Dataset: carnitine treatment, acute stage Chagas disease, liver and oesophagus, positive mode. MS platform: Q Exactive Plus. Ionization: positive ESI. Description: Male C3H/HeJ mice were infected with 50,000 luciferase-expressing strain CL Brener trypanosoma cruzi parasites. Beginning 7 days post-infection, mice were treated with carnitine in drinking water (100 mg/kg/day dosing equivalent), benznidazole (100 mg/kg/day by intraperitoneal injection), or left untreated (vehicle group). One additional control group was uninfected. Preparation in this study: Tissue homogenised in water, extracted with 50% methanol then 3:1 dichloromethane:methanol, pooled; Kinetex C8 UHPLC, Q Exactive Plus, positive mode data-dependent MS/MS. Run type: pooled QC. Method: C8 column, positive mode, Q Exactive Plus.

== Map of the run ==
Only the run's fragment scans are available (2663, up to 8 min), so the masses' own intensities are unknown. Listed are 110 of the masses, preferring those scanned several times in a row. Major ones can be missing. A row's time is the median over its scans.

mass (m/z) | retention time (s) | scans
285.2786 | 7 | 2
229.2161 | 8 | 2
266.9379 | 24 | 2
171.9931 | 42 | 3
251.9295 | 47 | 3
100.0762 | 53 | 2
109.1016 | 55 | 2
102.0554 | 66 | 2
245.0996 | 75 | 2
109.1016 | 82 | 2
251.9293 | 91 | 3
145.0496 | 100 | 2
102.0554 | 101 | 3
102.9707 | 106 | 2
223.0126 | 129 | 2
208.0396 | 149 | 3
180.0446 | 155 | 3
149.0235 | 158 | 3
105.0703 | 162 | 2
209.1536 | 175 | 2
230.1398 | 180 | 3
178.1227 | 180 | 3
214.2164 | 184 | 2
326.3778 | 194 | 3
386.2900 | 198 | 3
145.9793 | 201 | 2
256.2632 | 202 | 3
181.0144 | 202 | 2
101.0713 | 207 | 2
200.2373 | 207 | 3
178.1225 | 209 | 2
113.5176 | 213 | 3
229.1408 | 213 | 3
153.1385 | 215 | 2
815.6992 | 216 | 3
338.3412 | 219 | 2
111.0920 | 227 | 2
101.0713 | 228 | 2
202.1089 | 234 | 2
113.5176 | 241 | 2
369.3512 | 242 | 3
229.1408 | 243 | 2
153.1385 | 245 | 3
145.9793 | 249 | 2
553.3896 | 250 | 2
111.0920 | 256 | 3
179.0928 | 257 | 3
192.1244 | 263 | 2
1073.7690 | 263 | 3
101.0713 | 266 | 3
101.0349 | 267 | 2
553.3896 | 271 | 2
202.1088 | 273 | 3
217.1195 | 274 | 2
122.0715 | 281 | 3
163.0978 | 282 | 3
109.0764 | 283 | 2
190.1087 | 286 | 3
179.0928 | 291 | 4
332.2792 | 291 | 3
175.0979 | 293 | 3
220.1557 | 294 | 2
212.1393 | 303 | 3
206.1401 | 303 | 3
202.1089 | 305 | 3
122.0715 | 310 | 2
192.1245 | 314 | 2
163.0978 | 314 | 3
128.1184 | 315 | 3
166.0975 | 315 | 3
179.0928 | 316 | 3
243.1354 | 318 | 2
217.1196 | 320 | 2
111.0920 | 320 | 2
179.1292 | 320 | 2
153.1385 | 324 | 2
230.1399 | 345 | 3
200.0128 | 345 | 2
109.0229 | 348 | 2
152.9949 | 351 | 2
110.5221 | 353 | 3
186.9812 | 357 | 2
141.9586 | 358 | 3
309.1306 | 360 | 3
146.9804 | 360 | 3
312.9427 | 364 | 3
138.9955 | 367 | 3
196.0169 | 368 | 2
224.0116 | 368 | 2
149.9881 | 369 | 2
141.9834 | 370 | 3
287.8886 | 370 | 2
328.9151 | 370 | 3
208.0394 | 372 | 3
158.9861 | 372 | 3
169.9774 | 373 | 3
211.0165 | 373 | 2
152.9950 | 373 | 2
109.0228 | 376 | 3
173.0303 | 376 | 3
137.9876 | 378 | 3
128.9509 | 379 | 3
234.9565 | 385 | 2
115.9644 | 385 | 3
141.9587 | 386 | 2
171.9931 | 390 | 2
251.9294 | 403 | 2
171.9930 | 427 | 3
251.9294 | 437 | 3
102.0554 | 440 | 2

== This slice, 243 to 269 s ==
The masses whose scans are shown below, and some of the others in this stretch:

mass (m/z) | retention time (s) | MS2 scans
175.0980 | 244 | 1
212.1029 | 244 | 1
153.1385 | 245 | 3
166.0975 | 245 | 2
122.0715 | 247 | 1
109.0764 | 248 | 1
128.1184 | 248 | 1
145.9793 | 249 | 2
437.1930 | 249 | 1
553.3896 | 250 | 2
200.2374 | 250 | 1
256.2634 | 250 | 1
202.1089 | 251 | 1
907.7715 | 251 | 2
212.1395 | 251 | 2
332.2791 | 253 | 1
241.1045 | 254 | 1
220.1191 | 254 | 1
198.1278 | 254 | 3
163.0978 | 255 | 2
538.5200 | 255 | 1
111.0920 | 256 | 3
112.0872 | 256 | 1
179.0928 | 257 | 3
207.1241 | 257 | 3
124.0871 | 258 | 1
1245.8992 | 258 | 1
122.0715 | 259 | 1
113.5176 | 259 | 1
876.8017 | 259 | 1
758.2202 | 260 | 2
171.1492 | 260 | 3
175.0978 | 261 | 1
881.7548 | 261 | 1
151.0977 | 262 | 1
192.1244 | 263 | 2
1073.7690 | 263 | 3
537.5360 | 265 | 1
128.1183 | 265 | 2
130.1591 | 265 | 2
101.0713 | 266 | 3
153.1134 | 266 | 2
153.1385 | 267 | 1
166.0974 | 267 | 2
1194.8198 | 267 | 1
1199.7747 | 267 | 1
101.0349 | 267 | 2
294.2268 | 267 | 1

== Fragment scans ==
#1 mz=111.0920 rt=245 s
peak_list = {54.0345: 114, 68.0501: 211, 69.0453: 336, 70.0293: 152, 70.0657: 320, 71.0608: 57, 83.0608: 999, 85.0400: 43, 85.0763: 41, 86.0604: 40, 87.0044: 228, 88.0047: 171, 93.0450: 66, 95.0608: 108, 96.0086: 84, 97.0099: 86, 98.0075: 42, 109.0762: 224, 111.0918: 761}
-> The ion is C6H11N2+.
Peak formulas, by exact mass:
- 54.0345: C3H4N+ loss of C3H7N
- 68.0501: C4H6N+ loss of C2H5N
- 69.0453: C3H5N2+ loss of C3H6
- 70.0657: C4H8N+ loss of C2H3N
- 71.0608: C3H7N2+ loss of C3H4
- 83.0608: C4H7N2+ loss of C2H4
- 85.0763: C4H9N2+ loss of C2H2
- 95.0608: C5H7N2+ loss of CH4
- 111.0918: C6H11N2+ precursor

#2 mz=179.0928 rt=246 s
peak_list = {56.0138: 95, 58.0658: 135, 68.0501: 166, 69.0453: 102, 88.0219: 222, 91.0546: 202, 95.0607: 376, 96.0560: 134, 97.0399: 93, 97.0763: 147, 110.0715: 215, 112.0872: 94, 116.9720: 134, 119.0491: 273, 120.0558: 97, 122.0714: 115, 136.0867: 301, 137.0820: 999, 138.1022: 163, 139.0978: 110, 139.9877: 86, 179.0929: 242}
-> Ion formula probably C8H11N4O+.
Peak formulas, by exact mass:
- 56.0138: C2H2NO+
- 58.0658: C3H8N+
- 68.0501: C4H6N+
- 69.0453: C3H5N2+
- 95.0607: C5H7N2+ loss of C3H4N2O
- 96.0560: C4H6N3+ loss of C4H5NO
- 97.0399: C4H5N2O+ loss of C4H6N2
- 97.0763: C5H9N2+ loss of C3H2N2O
- 110.0715: C5H8N3+ loss of C3H3NO
- 112.0872: C5H10N3+ loss of C3HNO
- 120.0558: C6H6N3+ loss of C2H5NO
- 122.0714: C6H8N3+ loss of C2H3NO
- 136.0867: C7H10N3+ loss of HNCO
- 137.0820: C6H9N4+ loss of C2H2O
- 179.0929: C8H11N4O+ precursor

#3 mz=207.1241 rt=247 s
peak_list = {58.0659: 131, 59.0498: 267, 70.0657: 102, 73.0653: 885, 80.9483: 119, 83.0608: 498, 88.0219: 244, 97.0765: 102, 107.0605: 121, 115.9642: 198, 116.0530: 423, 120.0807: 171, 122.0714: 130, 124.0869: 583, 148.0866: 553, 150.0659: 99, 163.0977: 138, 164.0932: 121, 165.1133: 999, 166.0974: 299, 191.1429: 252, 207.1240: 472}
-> Ion formula probably C10H15N4O+.
Peak formulas, by exact mass:
- 58.0659: C3H8N+
- 59.0498: C3H7O+
- 70.0657: C4H8N+
- 73.0653: C4H9O+
- 83.0608: C4H7N2+
- 97.0765: C5H9N2+
- 107.0605: C6H7N2+
- 120.0807: C8H10N+ loss of C2H5N3O
- 122.0714: C6H8N3+ loss of C4H7NO
- 124.0869: C6H10N3+ loss of C4H5NO
- 148.0866: C8H10N3+ loss of C2H5NO
- 150.0659: C7H8N3O+ loss of C3H7N
- 163.0977: C8H11N4+ loss of C2H4O
- 165.1133: C8H13N4+ loss of C2H2O
- 166.0974: C8H12N3O+ loss of C2H3N
- 207.1240: C10H15N4O+ precursor

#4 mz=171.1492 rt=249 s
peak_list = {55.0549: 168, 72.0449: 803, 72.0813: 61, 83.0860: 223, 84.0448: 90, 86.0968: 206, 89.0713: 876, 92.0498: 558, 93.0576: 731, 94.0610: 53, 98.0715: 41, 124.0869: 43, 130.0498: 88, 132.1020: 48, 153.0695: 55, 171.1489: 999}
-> Ion C9H19N2O+, likely [M+H]+ of C9H18N2O; structure open.
Ranked candidates for C9H18N2O [M+H]+:
- 3-Cyclohexyl-1,1-dimethylurea, CN(C)C(=O)NC1CCCCC1 (0.36)
- none of these (0.64)
Peak formulas, by exact mass:
- 55.0549: C4H7+
- 72.0449: C3H6NO+ loss of C6H13N
- 72.0813: C4H10N+ loss of C5H9NO
- 83.0860: C6H11+ loss of C3H8N2O
- 84.0448: C4H6NO+ loss of C5H13N
- 86.0968: C5H12N+ loss of C4H7NO
- 89.0713: C3H9N2O+ loss of C6H10
- 92.0498: C6H6N+
- 93.0576: C6H7N+•
- 171.1489: C9H19N2O+ precursor

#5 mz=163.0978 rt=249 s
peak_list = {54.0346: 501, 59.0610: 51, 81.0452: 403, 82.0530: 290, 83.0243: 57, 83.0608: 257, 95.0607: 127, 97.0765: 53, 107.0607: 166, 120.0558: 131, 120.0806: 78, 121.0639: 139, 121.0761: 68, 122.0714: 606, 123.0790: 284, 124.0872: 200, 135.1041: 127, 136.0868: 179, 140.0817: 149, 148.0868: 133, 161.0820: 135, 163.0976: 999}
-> The ion is C8H11N4+.
Peak formulas, by exact mass:
- 54.0346: C3H4N+
- 59.0610: C2H7N2+
- 81.0452: C4H5N2+ loss of C4H6N2
- 83.0608: C4H7N2+ loss of C4H4N2
- 95.0607: C5H7N2+ loss of C3H4N2
- 97.0765: C5H9N2+ loss of C3H2N2
- 107.0607: C6H7N2+ loss of C2H4N2
- 120.0558: C6H6N3+ loss of C2H5N
- 121.0639: C6H7N3+•
- 121.0761: C7H9N2+ loss of CH2N2
- 122.0714: C6H8N3+ loss of C2H3N
- 123.0790: C6H9N3+•
- 124.0872: C6H10N3+ loss of C2HN
- 136.0868: C7H10N3+ loss of HCN
- 163.0976: C8H11N4+ precursor

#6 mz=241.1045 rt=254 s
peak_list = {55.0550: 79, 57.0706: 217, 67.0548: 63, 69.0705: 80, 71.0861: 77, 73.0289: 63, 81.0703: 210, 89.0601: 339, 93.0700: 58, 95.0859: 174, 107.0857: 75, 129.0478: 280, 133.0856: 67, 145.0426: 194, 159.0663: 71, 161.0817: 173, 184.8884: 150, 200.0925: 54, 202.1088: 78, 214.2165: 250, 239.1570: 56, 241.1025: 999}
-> By mass alone: 95.0859 C7H11+, 89.0601 C4H9O2+, 81.0703 C6H9+, 73.0289 C3H5O2+, 71.0861 C5H11+, 69.0705 C5H9+, 67.0548 C5H7+, 57.0706 C4H9+, 55.0550 C4H7+. Possible markers: 89.0601 (polyethylene glycol unit).

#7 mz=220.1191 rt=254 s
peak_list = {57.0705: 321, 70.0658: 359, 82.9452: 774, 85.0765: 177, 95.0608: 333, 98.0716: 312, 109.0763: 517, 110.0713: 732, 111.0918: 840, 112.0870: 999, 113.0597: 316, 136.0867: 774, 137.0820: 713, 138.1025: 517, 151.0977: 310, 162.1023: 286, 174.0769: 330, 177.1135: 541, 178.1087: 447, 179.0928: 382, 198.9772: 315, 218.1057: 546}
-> The ion is C10H14N5O+. This ion alone may not settle the call.
Peak formulas, by exact mass:
- 57.0705: C4H9+
- 70.0658: C4H8N+
- 85.0765: C4H9N2+
- 95.0608: C5H7N2+
- 98.0716: C4H8N3+
- 109.0763: C6H9N2+
- 110.0713: C5H8N3+
- 111.0918: C6H11N2+
- 112.0870: C5H10N3+
- 136.0867: C7H10N3+ loss of C3H4N2O
- 137.0820: C6H9N4+ loss of C4H5NO
- 138.1025: C7H12N3+ loss of C3H2N2O
- 151.0977: C7H11N4+ loss of C3H3NO
- 162.1023: C9H12N3+ loss of CH2N2O
- 174.0769: C8H8N5+ loss of C2H6O
- 178.1087: C8H12N5+ loss of C2H2O
- 179.0928: C8H11N4O+ loss of C2H3N

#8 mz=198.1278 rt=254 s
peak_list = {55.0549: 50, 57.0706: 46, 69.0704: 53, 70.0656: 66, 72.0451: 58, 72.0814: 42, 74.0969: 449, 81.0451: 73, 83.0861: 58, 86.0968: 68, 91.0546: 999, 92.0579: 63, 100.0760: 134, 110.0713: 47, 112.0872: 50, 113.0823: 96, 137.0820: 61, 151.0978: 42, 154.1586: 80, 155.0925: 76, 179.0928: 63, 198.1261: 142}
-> The ion is C14H16N+. Class: Benzene and substituted derivatives.
Peak formulas, by exact mass:
- 55.0549: C4H7+
- 57.0706: C4H9+
- 69.0704: C5H9+
- 70.0656: C4H8N+
- 72.0814: C4H10N+
- 83.0861: C6H11+
- 91.0546: C7H7+
- 198.1261: C14H16N+ precursor

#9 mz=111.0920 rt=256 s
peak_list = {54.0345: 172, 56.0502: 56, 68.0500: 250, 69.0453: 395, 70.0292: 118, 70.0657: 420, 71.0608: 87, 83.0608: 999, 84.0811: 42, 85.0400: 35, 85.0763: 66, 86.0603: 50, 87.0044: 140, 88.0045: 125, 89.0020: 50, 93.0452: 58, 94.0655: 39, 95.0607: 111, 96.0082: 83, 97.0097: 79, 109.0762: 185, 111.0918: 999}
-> The ion is C6H11N2+.
Peak formulas, by exact mass:
- 54.0345: C3H4N+ loss of C3H7N
- 56.0502: C3H6N+ loss of C3H5N
- 68.0500: C4H6N+ loss of C2H5N
- 69.0453: C3H5N2+ loss of C3H6
- 70.0657: C4H8N+ loss of C2H3N
- 71.0608: C3H7N2+ loss of C3H4
- 83.0608: C4H7N2+ loss of C2H4
- 84.0811: C5H10N+ loss of HCN
- 85.0763: C4H9N2+ loss of C2H2
- 95.0607: C5H7N2+ loss of CH4
- 111.0918: C6H11N2+ precursor

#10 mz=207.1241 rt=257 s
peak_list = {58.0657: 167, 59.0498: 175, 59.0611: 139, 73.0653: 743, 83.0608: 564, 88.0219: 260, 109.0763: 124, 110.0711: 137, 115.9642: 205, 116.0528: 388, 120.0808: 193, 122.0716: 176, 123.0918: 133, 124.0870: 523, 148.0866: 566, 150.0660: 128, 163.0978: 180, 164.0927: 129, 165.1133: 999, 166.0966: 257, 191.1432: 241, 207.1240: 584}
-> Ion formula probably C10H15N4O+.
Peak formulas, by exact mass:
- 58.0657: C3H8N+
- 59.0498: C3H7O+
- 59.0611: C2H7N2+
- 73.0653: C4H9O+
- 83.0608: C4H7N2+
- 109.0763: C6H9N2+ loss of C4H6N2O
- 110.0711: C5H8N3+ loss of C5H7NO
- 120.0808: C8H10N+ loss of C2H5N3O
- 122.0716: C6H8N3+ loss of C4H7NO
- 123.0918: C7H11N2+ loss of C3H4N2O
- 124.0870: C6H10N3+ loss of C4H5NO
- 148.0866: C8H10N3+ loss of C2H5NO
- 150.0660: C7H8N3O+ loss of C3H7N
- 163.0978: C8H11N4+ loss of C2H4O
- 165.1133: C8H13N4+ loss of C2H2O
- 166.0966: C8H12N3O+ loss of C2H3N
- 207.1240: C10H15N4O+ precursor

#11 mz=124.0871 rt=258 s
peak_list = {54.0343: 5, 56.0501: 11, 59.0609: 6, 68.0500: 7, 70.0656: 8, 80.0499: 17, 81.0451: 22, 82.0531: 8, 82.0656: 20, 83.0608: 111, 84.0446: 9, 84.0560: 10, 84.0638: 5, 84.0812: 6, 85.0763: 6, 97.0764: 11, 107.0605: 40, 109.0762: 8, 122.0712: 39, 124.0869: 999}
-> The ion is C6H10N3+.
Peak formulas, by exact mass:
- 54.0343: C3H4N+ loss of C3H6N2
- 56.0501: C3H6N+ loss of C3H4N2
- 59.0609: C2H7N2+ loss of C4H3N
- 68.0500: C4H6N+ loss of C2H4N2
- 70.0656: C4H8N+ loss of C2H2N2
- 80.0499: C5H6N+ loss of CH4N2
- 81.0451: C4H5N2+ loss of C2H5N
- 82.0656: C5H8N+ loss of CH2N2
- 83.0608: C4H7N2+ loss of C2H3N
- 84.0560: C3H6N3+ loss of C3H4
- 84.0812: C5H10N+ loss of CN2
- 85.0763: C4H9N2+ loss of C2HN
- 97.0764: C5H9N2+ loss of HCN
- 107.0605: C6H7N2+ loss of NH3
- 124.0869: C6H10N3+ precursor

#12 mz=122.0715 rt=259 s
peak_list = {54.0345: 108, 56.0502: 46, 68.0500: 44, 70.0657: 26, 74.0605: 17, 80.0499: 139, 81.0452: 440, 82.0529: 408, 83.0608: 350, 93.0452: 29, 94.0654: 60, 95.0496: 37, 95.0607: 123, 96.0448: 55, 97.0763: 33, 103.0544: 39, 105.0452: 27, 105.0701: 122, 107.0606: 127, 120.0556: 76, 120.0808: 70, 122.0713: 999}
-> The ion is C6H8N3+.
Peak formulas, by exact mass:
- 54.0345: C3H4N+ loss of C3H4N2
- 56.0502: C3H6N+ loss of C3H2N2
- 68.0500: C4H6N+ loss of C2H2N2
- 80.0499: C5H6N+ loss of CH2N2
- 81.0452: C4H5N2+ loss of C2H3N
- 83.0608: C4H7N2+ loss of C2HN
- 93.0452: C5H5N2+ loss of CH3N
- 95.0607: C5H7N2+ loss of HCN
- 105.0452: C6H5N2+ loss of NH3
- 122.0713: C6H8N3+ precursor

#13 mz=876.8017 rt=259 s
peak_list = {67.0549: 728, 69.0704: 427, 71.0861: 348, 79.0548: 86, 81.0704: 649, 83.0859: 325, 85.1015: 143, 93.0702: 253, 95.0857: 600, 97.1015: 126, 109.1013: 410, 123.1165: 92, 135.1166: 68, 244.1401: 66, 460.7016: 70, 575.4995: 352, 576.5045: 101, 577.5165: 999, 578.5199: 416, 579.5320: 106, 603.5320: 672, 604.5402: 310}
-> [M+NH4]+ of TG 52:2, C55H102O6 (rule-based lipid annotation). Only the total of carbons and double bonds is known.
Peak formulas, by exact mass:
- 67.0549: C5H7+
- 69.0704: C5H9+
- 71.0861: C5H11+
- 79.0548: C6H7+
- 81.0704: C6H9+
- 83.0859: C6H11+
- 85.1015: C6H13+
- 93.0702: C7H9+
- 95.0857: C7H11+
- 97.1015: C7H13+
- 109.1013: C8H13+
- 123.1165: C9H15+
- 135.1166: C10H15+
- 577.5165: C37H69O4+
- 604.5402: C39H72O4+•

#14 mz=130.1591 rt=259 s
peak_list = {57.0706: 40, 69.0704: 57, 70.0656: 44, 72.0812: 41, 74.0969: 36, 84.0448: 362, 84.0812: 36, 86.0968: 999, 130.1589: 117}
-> The ion is C8H20N+.
Peak formulas, by exact mass:
- 57.0706: C4H9+ loss of C4H11N
- 69.0704: C5H9+
- 72.0812: C4H10N+ loss of C4H10
- 86.0968: C5H12N+ loss of C3H8
- 130.1589: C8H20N+ precursor

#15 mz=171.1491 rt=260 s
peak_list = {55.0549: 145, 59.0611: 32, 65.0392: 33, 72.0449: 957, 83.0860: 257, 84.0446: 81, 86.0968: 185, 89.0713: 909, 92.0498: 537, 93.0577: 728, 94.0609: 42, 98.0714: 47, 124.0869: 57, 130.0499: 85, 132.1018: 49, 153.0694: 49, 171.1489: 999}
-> Ion C9H19N2O+, likely [M+H]+ of C9H18N2O; structure open.
Ranked candidates for C9H18N2O [M+H]+:
- 3-Cyclohexyl-1,1-dimethylurea, CN(C)C(=O)NC1CCCCC1 (0.36)
- none of these (0.64)
Peak formulas, by exact mass:
- 55.0549: C4H7+
- 72.0449: C3H6NO+ loss of C6H13N
- 83.0860: C6H11+ loss of C3H8N2O
- 84.0446: C4H6NO+ loss of C5H13N
- 86.0968: C5H12N+ loss of C4H7NO
- 89.0713: C3H9N2O+ loss of C6H10
- 92.0498: C6H6N+
- 93.0577: C6H7N+•
- 171.1489: C9H19N2O+ precursor

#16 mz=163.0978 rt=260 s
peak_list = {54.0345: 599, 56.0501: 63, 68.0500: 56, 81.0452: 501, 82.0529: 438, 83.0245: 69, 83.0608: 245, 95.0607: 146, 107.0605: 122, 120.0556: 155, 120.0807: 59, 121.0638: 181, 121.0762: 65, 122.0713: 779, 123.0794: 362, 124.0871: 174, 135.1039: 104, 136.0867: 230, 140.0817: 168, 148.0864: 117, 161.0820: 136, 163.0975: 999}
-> The ion is C8H11N4+.
Peak formulas, by exact mass:
- 54.0345: C3H4N+
- 56.0501: C3H6N+
- 68.0500: C4H6N+ loss of C4H5N3
- 81.0452: C4H5N2+ loss of C4H6N2
- 83.0608: C4H7N2+ loss of C4H4N2
- 95.0607: C5H7N2+ loss of C3H4N2
- 107.0605: C6H7N2+ loss of C2H4N2
- 120.0556: C6H6N3+ loss of C2H5N
- 121.0638: C6H7N3+•
- 121.0762: C7H9N2+ loss of CH2N2
- 122.0713: C6H8N3+ loss of C2H3N
- 123.0794: C6H9N3+•
- 124.0871: C6H10N3+ loss of C2HN
- 136.0867: C7H10N3+ loss of HCN
- 163.0975: C8H11N4+ precursor

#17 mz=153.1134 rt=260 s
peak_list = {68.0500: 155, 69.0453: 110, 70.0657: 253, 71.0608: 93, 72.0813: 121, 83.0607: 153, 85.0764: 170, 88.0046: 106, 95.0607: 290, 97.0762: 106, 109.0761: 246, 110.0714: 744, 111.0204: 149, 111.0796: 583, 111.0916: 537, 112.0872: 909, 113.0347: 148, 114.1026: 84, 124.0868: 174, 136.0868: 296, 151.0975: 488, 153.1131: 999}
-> The ion is C7H13N4+.
Peak formulas, by exact mass:
- 68.0500: C4H6N+ loss of C3H7N3
- 69.0453: C3H5N2+ loss of C4H8N2
- 70.0657: C4H8N+ loss of C3H5N3
- 71.0608: C3H7N2+ loss of C4H6N2
- 72.0813: C4H10N+ loss of C3H3N3
- 83.0607: C4H7N2+ loss of C3H6N2
- 85.0764: C4H9N2+ loss of C3H4N2
- 95.0607: C5H7N2+ loss of C2H6N2
- 97.0762: C5H9N2+ loss of C2H4N2
- 109.0761: C6H9N2+ loss of CH4N2
- 110.0714: C5H8N3+ loss of C2H5N
- 111.0916: C6H11N2+ loss of CH2N2
- 112.0872: C5H10N3+ loss of C2H3N
- 114.1026: C5H12N3+ loss of C2HN
- 124.0868: C6H10N3+ loss of CH3N
- 136.0868: C7H10N3+ loss of NH3
- 153.1131: C7H13N4+ precursor

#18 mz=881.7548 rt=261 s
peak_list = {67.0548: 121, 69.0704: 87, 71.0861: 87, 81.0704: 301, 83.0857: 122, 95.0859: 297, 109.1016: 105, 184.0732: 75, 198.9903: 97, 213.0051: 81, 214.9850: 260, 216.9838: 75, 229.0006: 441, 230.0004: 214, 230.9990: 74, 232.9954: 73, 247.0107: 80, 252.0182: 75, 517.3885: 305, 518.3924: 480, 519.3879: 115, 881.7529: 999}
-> Comes out with scan 13, and together they fit one molecule, C55H102O6, as [M+NH4]+ there and [M+Na]+ here. So this ion is probably C55H102NaO6+.
Peak formulas, by exact mass:
- 67.0548: C5H7+
- 69.0704: C5H9+
- 71.0861: C5H11+
- 81.0704: C6H9+
- 83.0857: C6H11+
- 95.0859: C7H11+
- 109.1016: C8H13+
- 881.7529: C55H102NaO6+ precursor

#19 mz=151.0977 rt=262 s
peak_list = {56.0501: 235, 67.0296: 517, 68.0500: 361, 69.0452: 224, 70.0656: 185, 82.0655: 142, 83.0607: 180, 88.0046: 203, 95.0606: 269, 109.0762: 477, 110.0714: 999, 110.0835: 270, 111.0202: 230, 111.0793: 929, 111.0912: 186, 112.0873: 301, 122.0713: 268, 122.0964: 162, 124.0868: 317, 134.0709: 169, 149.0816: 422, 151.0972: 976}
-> The ion is C7H11N4+.
Peak formulas, by exact mass:
- 56.0501: C3H6N+ loss of C4H5N3
- 67.0296: C3H3N2+ loss of C4H8N2
- 68.0500: C4H6N+ loss of C3H5N3
- 69.0452: C3H5N2+ loss of C4H6N2
- 70.0656: C4H8N+ loss of C3H3N3
- 82.0655: C5H8N+ loss of C2H3N3
- 83.0607: C4H7N2+ loss of C3H4N2
- 95.0606: C5H7N2+ loss of C2H4N2
- 109.0762: C6H9N2+ loss of CH2N2
- 110.0714: C5H8N3+ loss of C2H3N
- 111.0912: C6H11N2+ loss of CN2
- 112.0873: C5H10N3+ loss of C2HN
- 122.0713: C6H8N3+ loss of CH3N
- 124.0868: C6H10N3+ loss of HCN
- 134.0709: C7H8N3+ loss of NH3
- 151.0972: C7H11N4+ precursor

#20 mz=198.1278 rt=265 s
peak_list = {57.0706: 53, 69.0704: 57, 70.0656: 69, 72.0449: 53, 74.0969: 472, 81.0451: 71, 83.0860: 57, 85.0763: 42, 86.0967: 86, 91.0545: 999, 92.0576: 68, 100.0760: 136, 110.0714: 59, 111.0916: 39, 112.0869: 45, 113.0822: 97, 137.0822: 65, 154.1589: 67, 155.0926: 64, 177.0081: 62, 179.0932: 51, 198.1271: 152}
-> The ion is C14H16N+.
Peak formulas, by exact mass:
- 57.0706: C4H9+
- 69.0704: C5H9+
- 70.0656: C4H8N+
- 83.0860: C6H11+
- 91.0545: C7H7+
- 198.1271: C14H16N+ precursor

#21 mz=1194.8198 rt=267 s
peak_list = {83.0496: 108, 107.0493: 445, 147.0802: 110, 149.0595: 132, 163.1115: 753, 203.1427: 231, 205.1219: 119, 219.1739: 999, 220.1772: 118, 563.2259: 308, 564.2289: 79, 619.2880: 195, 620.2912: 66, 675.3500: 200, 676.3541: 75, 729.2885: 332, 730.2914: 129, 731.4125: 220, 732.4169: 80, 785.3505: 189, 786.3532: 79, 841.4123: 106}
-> [M+NH4]+ of C73H108O12, probably Antioxidant 1010, CC(C)(C)c1cc(CCC(=O)OCC(COC(=O)CCc2cc(C(C)(C)C)c(O)c(C(C)(C)C)c2)(COC(=O)CCc2cc(C(C)(C)C)c(O)c(C(C)(C)C)c2)COC(=O)CCc2cc(C(C)(C)C)c(O)c(C(C)(C)C)c2)cc(C(C)(C)C)c1O.
Ranked candidates for C73H108O12 [M+NH4]+:
- Antioxidant 1010, CC(C)(C)c1cc(CCC(=O)OCC(COC(=O)CCc2cc(C(C)(C)C)c(O)c(C(C)(C)C)c2)(COC(=O)CCc2cc(C(C)(C)C)c(O)c(C(C)(C)C)c2)COC(=O)CCc2cc(C(C)(C)C)c(O)c(C(C)(C)C)c2)cc(C(C)(C)C)c1O (0.83)
- none of these (0.17)
Peak formulas, by exact mass:
- 83.0496: C5H7O+
- 107.0493: C7H7O+ hydroxybenzyl
- 147.0802: C10H11O+
- 149.0595: C9H9O2+
- 163.1115: C11H15O+
- 203.1427: C14H19O+
- 205.1219: C13H17O2+
- 219.1739: C15H23O+ from *Cc1cc(C(C)(C)C)c(O)c(C(C)(C)C)c1
- 675.3500: C40H51O9+
- 729.2885: C41H45O12+
- 731.4125: C44H59O9+
- 785.3505: C45H53O12+
- 841.4123: C49H61O12+

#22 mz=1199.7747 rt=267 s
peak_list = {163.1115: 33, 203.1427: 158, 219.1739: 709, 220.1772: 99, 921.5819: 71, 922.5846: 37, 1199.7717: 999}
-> Appears at about the same time as scan 21, and together they fit one molecule, C73H108O12, as [M+NH4]+ there and [M+Na]+ here. Antioxidant 1010, CC(C)(C)c1cc(CCC(=O)OCC(COC(=O)CCc2cc(C(C)(C)C)c(O)c(C(C)(C)C)c2)(COC(=O)CCc2cc(C(C)(C)C)c(O)c(C(C)(C)C)c2)COC(=O)CCc2cc(C(C)(C)C)c(O)c(C(C)(C)C)c2)cc(C(C)(C)C)c1O; C73H108O12, [M+Na]+. No standard was run.
Ranked candidates for C73H108O12 [M+Na]+:
- Antioxidant 1010, CC(C)(C)c1cc(CCC(=O)OCC(COC(=O)CCc2cc(C(C)(C)C)c(O)c(C(C)(C)C)c2)(COC(=O)CCc2cc(C(C)(C)C)c(O)c(C(C)(C)C)c2)COC(=O)CCc2cc(C(C)(C)C)c(O)c(C(C)(C)C)c2)cc(C(C)(C)C)c1O (0.94)
- none of these (0.06)
Peak formulas, by exact mass:
- 163.1115: C11H15O+
- 203.1427: C14H19O+
- 219.1739: C15H23O+ from *Cc1cc(C(C)(C)C)c(O)c(C(C)(C)C)c1
- 921.5819: C56H82NaO9+
- 1199.7717: C73H108NaO12+ precursor

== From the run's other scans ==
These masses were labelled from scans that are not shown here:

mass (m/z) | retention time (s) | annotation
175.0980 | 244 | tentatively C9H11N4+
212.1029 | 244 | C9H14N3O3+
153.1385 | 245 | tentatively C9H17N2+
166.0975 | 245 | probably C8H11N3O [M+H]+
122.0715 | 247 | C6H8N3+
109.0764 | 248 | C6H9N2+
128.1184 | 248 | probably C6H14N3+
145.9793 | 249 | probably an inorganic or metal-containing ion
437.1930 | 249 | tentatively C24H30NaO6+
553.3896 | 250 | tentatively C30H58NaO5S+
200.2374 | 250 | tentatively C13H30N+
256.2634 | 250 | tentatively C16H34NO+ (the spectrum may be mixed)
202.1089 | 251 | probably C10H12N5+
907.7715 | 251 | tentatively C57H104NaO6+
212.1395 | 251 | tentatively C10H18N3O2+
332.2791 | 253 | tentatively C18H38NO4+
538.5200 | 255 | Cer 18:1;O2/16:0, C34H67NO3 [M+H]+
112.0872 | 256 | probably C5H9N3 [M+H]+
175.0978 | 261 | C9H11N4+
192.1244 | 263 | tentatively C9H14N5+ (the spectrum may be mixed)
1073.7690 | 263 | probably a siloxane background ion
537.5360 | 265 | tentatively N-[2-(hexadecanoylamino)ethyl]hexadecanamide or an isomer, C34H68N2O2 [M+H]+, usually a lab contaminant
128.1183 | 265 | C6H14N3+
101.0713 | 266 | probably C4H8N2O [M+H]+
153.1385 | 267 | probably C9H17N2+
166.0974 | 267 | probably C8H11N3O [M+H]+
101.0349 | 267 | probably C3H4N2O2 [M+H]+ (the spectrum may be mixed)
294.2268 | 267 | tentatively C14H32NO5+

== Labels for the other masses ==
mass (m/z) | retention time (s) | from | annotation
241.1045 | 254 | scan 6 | not assigned
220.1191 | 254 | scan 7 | probably C10H14N5O+
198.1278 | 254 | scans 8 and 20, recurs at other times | C14H16N+ (perhaps background, or a peak's tail)
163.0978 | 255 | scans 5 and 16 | C8H11N4+
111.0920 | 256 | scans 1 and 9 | C6H11N2+
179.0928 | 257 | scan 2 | tentatively C8H11N4O+
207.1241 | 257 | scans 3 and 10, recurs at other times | tentatively C10H15N4O+ (perhaps background, or a peak's tail)
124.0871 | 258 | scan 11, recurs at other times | C6H10N3+ (perhaps background, or a peak's tail)
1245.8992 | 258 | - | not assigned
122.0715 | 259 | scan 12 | C6H8N3+
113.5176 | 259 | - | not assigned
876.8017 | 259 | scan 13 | TG 52:2, C55H102O6 [M+NH4]+
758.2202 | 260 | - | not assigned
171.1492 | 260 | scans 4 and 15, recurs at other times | probably C9H18N2O [M+H]+ (perhaps background, or a peak's tail)
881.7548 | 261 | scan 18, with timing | probably [M+Na]+ of the molecule that gives 876.8017 (TG 52:2)
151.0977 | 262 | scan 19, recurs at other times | C7H11N4+ (perhaps background, or a peak's tail)
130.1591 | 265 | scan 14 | C8H20N+
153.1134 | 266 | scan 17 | C7H13N4+
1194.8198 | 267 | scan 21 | likely Antioxidant 1010, C73H108O12 [M+NH4]+, usually a lab contaminant
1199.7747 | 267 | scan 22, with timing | probably [M+Na]+ of the molecule that gives 1194.8198 (likely Antioxidant 1010), usually a lab contaminant

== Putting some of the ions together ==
- At 259 s, 2 masses probably come from one molecule, TG 52:2 (C55H102O6): 876.8017 [M+NH4]+ and 881.7548 [M+Na]+.
- At 267 s, 2 masses probably come from one molecule, likely Antioxidant 1010 (C73H108O12), usually a lab contaminant: 1194.8198 [M+NH4]+ and 1199.7747 [M+Na]+.